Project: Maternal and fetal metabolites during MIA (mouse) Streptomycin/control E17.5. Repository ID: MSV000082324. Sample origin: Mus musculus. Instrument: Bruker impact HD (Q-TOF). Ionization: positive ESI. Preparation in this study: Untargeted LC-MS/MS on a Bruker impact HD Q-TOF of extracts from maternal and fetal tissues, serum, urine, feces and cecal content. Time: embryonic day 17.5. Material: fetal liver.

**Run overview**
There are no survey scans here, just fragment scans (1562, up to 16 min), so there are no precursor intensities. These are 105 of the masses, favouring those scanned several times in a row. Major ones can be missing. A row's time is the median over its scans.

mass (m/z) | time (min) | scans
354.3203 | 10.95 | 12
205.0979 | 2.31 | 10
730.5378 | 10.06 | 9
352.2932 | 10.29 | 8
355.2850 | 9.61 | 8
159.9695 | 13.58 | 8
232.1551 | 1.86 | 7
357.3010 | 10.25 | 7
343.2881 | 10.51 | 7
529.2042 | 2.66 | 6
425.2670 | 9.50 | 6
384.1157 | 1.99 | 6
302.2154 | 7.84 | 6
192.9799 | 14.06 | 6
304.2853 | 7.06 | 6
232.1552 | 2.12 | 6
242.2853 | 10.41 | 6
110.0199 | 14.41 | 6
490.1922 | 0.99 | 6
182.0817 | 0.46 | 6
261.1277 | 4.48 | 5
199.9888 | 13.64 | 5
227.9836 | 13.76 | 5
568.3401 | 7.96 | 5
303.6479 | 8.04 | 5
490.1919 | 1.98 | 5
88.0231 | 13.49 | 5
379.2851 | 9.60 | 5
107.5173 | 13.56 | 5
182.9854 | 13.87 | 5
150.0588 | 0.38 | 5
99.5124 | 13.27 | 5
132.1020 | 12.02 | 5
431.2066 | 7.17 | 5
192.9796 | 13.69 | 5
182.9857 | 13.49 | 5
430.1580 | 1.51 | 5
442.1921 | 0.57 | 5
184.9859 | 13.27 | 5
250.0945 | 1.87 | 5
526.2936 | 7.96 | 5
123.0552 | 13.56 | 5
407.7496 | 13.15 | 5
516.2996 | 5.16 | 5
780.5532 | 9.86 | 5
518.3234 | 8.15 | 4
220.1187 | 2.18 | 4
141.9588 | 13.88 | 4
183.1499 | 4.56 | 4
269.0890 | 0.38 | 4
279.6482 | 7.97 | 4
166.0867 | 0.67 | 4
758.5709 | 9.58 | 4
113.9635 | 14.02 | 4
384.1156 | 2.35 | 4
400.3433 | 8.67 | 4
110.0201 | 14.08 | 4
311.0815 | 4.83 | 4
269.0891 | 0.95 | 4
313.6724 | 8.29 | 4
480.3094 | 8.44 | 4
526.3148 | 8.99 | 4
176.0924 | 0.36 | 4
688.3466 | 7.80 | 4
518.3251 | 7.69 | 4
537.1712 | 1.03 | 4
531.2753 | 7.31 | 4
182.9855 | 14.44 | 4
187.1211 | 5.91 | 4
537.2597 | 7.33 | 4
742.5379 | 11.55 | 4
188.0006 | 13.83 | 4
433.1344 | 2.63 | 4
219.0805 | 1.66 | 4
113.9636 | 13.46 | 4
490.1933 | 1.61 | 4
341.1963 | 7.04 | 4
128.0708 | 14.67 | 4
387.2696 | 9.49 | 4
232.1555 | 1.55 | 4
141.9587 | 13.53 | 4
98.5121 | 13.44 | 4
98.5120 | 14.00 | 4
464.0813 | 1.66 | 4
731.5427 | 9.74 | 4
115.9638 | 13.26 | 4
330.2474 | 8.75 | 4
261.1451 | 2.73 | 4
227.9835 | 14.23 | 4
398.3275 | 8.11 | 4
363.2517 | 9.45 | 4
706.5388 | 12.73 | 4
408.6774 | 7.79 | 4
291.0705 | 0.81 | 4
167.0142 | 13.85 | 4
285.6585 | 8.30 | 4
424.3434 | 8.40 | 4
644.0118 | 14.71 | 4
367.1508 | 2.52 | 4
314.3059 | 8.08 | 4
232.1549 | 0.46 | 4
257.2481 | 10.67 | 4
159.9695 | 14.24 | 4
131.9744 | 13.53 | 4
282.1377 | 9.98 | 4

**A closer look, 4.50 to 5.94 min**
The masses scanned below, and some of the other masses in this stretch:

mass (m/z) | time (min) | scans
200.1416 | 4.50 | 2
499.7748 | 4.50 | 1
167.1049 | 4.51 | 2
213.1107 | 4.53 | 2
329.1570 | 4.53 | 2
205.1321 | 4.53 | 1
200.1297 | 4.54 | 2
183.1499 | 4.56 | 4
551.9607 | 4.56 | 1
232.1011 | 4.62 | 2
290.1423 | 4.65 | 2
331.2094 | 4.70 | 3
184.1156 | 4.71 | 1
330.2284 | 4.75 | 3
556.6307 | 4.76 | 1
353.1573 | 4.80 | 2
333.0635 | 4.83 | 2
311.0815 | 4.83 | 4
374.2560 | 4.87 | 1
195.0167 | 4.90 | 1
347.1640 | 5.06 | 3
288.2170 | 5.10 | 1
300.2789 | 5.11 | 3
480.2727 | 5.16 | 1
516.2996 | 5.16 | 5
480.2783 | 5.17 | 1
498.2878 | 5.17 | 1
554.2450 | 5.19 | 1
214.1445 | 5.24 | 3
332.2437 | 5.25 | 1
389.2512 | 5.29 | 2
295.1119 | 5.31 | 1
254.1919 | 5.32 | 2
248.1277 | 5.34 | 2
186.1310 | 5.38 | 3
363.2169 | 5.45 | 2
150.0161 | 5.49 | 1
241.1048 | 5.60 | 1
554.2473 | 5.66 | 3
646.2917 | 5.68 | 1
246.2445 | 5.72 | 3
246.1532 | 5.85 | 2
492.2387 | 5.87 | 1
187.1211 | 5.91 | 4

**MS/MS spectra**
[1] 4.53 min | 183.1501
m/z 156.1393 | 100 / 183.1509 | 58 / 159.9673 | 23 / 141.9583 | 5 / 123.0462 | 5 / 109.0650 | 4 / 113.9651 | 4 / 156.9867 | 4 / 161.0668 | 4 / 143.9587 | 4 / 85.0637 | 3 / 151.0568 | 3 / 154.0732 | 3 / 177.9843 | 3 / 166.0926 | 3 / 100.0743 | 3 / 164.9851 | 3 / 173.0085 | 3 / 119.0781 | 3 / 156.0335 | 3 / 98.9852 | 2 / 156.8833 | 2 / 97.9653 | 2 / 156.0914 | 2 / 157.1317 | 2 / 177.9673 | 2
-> Likely formula C10H18N2O ([M+H]+, ion C10H19N2O+). A better scan would help confirm this. (p = 0.86).
Annotated peaks: 109.0650 C7H9O+ loss of C3H10N2; 156.1393 C9H18NO+ loss of HCN; 183.1509 C10H19N2O+ precursor

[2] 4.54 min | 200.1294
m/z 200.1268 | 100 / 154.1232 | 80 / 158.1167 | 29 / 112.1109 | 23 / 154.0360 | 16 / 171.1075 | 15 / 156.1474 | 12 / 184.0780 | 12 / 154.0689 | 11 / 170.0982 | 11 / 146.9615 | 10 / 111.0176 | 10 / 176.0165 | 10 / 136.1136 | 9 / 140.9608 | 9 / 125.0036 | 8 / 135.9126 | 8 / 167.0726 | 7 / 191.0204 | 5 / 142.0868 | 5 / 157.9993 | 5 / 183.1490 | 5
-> Neutral losses: CH2O2 to 154.1232, CH2O2 + H2O to 136.1136. By mass alone: 154.1232 C9H16NO+, 142.0868 C7H12NO2+. No confident formula. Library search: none.

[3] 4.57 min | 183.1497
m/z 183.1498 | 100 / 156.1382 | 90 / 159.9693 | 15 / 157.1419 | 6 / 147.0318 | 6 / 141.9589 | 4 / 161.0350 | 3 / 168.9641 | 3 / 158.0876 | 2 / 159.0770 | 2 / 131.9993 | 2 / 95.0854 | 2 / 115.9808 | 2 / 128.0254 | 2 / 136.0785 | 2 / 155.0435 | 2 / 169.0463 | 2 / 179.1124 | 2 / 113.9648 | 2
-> Likely formula C10H18N2O ([M+H]+, ion C10H19N2O+). A better scan would help confirm this. (p = 0.91).
Annotated peaks: 156.1382 C9H18NO+ loss of HCN; 183.1498 C10H19N2O+ precursor

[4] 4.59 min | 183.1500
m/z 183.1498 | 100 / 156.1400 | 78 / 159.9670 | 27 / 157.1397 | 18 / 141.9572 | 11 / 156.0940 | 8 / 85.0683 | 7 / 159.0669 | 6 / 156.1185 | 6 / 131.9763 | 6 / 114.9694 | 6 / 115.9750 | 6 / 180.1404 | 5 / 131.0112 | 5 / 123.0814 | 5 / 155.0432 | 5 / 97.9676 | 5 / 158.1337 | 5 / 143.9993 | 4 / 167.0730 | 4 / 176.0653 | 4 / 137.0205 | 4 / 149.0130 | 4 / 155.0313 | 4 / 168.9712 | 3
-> Ion formula C10H19N2O+; adduct and structure open. A better scan would help confirm this. Much of the strong signal is not assigned to this ion.

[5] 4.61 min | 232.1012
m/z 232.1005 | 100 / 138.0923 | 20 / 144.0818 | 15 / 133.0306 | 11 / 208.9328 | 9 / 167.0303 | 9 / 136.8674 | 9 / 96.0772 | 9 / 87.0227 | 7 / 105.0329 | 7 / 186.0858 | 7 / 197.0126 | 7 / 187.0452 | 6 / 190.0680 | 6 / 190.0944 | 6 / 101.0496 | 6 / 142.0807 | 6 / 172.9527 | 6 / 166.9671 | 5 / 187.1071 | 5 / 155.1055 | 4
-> Tentative composition C10H18NO3S+. A better scan would help confirm this.

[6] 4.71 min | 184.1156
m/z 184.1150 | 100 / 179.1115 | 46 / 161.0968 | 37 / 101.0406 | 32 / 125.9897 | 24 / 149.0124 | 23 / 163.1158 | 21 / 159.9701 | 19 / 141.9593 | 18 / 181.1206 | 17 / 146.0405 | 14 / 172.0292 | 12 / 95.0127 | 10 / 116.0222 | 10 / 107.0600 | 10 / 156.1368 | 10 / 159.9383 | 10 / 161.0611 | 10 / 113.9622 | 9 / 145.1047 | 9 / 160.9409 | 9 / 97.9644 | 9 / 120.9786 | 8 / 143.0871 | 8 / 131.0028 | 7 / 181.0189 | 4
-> No confident formula. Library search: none.

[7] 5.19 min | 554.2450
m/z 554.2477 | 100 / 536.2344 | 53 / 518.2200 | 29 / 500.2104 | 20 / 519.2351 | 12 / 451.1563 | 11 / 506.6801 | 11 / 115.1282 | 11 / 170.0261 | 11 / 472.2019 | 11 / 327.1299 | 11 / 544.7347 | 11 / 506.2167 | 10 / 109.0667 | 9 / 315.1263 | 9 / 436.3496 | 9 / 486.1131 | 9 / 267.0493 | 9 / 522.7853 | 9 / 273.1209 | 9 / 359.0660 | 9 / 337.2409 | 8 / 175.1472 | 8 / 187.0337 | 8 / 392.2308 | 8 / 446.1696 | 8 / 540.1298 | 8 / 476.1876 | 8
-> Formula only (level 4): C26H32FN9O2S, [M+H]+.
Annotated peaks: 109.0667 C4H10FO2+; 170.0261 C5H6N4OS+•; 267.0493 C16H11O2S+; 273.1209 C11H13N8O+; 446.1696 C24H23FN6S+•; 451.1563 C20H21N9O2S+•; 476.1876 C24H26N7O2S+ loss of C2H7FN2; 518.2200 C26H30N8O2S+•; 519.2351 C26H30FN9S+•; 536.2344 C26H31FN9OS+ loss of H2O; 554.2477 C26H33FN9O2S+ precursor

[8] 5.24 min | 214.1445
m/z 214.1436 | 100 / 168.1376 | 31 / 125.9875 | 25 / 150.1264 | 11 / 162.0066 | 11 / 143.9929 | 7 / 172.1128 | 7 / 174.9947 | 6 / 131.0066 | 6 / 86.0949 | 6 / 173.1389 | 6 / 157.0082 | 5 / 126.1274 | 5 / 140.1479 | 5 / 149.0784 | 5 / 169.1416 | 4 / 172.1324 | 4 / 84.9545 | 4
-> Ion formula C11H20NO3+; adduct and structure open. A better scan would help confirm this.

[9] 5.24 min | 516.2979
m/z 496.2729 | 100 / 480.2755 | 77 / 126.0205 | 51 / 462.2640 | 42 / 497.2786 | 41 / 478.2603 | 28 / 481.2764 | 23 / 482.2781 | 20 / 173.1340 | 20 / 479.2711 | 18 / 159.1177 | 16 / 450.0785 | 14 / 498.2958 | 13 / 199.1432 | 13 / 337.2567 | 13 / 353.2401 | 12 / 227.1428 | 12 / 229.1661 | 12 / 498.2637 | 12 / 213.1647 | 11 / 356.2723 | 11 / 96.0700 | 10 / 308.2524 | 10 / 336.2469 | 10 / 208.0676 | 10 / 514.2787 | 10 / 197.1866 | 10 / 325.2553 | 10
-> Tentative composition C26H46NO7S+. A better scan would help confirm this.

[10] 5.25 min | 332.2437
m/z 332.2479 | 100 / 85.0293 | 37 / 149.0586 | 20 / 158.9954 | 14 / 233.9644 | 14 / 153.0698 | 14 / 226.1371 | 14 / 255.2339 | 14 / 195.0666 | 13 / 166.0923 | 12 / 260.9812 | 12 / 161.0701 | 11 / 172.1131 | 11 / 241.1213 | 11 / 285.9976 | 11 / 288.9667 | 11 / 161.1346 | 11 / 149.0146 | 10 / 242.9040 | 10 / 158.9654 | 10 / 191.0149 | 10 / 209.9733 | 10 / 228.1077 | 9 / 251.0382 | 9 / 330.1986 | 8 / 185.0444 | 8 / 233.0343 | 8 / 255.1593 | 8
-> By mass alone: 172.1131 C12H14N+, 85.0293 C4H5O2+. No confident formula. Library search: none.

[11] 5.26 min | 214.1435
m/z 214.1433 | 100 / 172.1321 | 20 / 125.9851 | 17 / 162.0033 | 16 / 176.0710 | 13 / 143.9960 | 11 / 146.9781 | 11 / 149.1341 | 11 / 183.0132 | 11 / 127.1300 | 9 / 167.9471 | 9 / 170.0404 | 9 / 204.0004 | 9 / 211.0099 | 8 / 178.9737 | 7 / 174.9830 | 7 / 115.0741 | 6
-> Tentative composition C11H20NO3+. A better scan would help confirm this.

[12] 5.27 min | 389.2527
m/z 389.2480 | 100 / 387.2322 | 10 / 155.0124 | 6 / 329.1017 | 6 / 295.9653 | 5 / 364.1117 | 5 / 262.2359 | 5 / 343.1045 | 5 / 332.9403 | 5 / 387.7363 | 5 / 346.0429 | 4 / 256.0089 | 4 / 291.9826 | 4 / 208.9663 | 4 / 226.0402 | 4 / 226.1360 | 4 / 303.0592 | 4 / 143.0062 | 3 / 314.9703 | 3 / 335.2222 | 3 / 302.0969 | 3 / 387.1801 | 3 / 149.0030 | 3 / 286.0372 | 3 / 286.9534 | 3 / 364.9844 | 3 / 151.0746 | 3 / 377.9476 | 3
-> Neutral losses: 3 H2O to 335.2222. No confident formula. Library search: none.

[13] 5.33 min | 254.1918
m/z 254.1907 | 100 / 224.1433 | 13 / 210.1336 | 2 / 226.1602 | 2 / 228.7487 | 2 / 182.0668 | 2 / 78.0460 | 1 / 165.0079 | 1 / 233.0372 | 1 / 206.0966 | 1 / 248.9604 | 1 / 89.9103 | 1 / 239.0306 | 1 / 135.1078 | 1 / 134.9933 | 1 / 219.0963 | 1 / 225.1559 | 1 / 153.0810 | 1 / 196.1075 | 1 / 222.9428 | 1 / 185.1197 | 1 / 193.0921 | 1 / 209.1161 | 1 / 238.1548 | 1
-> Tentative composition C18H24N+. A better scan would help confirm this. (p = 0.68).
Annotated peaks: 78.0460 C6H6+•; 224.1433 C16H18N+ loss of C2H6; 226.1602 C16H20N+ loss of C2H4; 254.1907 C18H24N+ precursor

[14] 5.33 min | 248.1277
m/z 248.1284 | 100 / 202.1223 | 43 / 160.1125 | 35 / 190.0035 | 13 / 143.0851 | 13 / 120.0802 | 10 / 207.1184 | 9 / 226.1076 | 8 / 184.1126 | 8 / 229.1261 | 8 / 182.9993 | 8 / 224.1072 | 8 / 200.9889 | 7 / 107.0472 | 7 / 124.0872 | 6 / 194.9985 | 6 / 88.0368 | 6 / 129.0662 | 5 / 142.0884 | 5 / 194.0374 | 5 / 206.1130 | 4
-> Tentative composition C14H18NO3+. (p = 0.63).
Annotated peaks: 120.0802 C8H10N+; 143.0851 C11H11+; 160.1125 C11H14N+ loss of C3H4O3; 184.1126 C13H14N+ loss of CH2O2 + H2O; 202.1223 C13H16NO+ loss of CH2O2; 248.1284 C14H18NO3+ precursor

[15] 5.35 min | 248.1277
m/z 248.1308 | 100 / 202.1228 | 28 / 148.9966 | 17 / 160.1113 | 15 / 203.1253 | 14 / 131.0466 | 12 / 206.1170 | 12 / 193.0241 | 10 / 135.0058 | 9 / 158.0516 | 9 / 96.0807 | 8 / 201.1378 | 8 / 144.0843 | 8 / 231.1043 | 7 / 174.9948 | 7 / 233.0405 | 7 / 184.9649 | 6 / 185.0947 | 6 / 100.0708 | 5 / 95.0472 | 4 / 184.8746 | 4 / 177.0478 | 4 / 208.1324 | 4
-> Neutral losses: C2H2O to 206.1170, CH2O2 to 202.1228. By mass alone: 96.0807 C6H10N+. No confident formula. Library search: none.

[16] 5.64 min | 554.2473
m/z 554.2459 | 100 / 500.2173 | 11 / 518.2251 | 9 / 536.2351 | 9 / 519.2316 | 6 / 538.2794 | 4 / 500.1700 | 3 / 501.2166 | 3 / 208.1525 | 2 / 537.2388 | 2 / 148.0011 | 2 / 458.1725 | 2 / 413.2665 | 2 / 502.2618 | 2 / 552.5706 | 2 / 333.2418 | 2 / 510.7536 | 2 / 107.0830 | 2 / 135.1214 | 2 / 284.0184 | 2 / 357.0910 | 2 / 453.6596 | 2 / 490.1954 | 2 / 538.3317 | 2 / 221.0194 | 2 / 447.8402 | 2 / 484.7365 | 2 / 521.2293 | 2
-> Neutral losses: 2 H2O to 518.2251, 3 H2O to 500.2173. No confident formula. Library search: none.

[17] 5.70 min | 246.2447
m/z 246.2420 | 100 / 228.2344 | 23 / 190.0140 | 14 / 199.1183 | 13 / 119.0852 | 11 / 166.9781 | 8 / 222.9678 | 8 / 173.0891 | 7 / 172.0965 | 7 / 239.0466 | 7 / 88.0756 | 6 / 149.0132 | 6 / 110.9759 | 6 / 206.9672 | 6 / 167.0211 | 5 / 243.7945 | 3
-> Neutral losses: H2O to 228.2344. By mass alone: 88.0756 C4H10NO+. No confident formula. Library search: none.

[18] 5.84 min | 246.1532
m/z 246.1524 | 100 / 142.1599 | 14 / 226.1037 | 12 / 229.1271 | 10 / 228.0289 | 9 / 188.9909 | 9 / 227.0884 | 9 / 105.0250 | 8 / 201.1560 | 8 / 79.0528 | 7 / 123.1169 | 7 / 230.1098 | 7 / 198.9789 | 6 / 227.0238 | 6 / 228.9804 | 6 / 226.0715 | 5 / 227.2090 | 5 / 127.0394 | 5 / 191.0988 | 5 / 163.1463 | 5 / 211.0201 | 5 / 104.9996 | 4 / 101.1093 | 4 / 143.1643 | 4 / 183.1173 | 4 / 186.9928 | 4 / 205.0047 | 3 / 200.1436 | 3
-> Tentative composition C12H24NO2S+. A better scan would help confirm this.

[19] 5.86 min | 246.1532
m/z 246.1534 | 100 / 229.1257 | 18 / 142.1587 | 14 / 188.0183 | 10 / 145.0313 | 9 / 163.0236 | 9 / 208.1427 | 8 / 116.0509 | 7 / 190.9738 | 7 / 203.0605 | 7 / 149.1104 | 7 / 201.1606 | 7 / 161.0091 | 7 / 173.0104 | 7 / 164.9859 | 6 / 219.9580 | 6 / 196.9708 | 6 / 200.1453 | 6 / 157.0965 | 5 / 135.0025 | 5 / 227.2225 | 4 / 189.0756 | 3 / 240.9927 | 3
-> Tentative composition C12H24NO2S+. A better scan would help confirm this.

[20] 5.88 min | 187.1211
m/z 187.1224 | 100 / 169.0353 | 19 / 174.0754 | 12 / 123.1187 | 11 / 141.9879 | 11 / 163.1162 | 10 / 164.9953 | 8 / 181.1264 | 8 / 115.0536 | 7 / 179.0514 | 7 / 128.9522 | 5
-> Tentative composition C10H16N2Na+. Another ion of the same compound would help confirm this.

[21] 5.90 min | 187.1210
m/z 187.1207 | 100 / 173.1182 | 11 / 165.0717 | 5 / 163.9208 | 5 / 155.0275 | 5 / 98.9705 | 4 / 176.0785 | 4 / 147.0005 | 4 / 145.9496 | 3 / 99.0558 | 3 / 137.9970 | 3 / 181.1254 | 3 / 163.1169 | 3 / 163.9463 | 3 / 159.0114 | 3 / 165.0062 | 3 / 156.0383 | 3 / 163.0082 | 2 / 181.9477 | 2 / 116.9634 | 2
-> Tentative composition C10H16N2Na+. Another ion of the same compound would help confirm this.

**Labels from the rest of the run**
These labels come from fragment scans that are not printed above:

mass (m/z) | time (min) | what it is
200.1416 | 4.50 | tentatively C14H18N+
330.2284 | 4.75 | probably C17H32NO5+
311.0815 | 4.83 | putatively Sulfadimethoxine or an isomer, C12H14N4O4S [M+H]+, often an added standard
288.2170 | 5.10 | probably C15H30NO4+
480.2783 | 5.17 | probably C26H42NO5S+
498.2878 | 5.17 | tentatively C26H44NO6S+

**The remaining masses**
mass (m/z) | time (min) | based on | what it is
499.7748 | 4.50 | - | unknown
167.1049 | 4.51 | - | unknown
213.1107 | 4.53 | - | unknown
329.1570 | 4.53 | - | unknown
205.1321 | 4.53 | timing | probably [M+Na]+ of the molecule that gives 183.1499 (C10H18N2O)
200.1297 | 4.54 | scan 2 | unknown
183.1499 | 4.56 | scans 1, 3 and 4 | probably C10H18N2O [M+H]+
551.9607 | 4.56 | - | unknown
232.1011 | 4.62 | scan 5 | tentatively C10H18NO3S+
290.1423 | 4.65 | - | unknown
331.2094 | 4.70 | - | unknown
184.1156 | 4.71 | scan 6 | unknown
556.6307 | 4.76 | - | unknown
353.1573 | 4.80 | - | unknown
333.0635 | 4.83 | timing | probably [M+Na]+ of the molecule that gives 311.0815 (putatively Sulfadimethoxine or an isomer), often an added standard
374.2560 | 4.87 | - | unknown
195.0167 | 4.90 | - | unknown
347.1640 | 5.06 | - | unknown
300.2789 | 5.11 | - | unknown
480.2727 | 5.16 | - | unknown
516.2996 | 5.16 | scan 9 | tentatively C26H46NO7S+
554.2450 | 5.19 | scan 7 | probably C26H32FN9O2S [M+H]+
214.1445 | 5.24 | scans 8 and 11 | probably C11H20NO3+
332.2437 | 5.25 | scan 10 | unknown
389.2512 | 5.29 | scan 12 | unknown
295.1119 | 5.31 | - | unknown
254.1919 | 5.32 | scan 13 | tentatively C18H24N+
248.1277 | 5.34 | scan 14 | tentatively C14H18NO3+
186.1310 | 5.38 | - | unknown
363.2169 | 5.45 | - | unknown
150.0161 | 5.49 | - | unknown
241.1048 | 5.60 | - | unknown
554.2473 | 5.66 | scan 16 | unknown
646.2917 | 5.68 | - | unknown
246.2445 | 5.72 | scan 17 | unknown
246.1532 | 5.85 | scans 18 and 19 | tentatively C12H24NO2S+
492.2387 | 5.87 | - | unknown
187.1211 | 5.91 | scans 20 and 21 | tentatively C10H16N2Na+

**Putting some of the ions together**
- At 4.56 min, 2 masses probably come from one molecule, C10H18N2O: 183.1499 [M+H]+ and 205.1321 [M+Na]+.
- At 4.83 min, 2 masses probably come from one molecule, putatively Sulfadimethoxine or an isomer (C12H14N4O4S), often an added standard: 311.0815 [M+H]+ and 333.0635 [M+Na]+.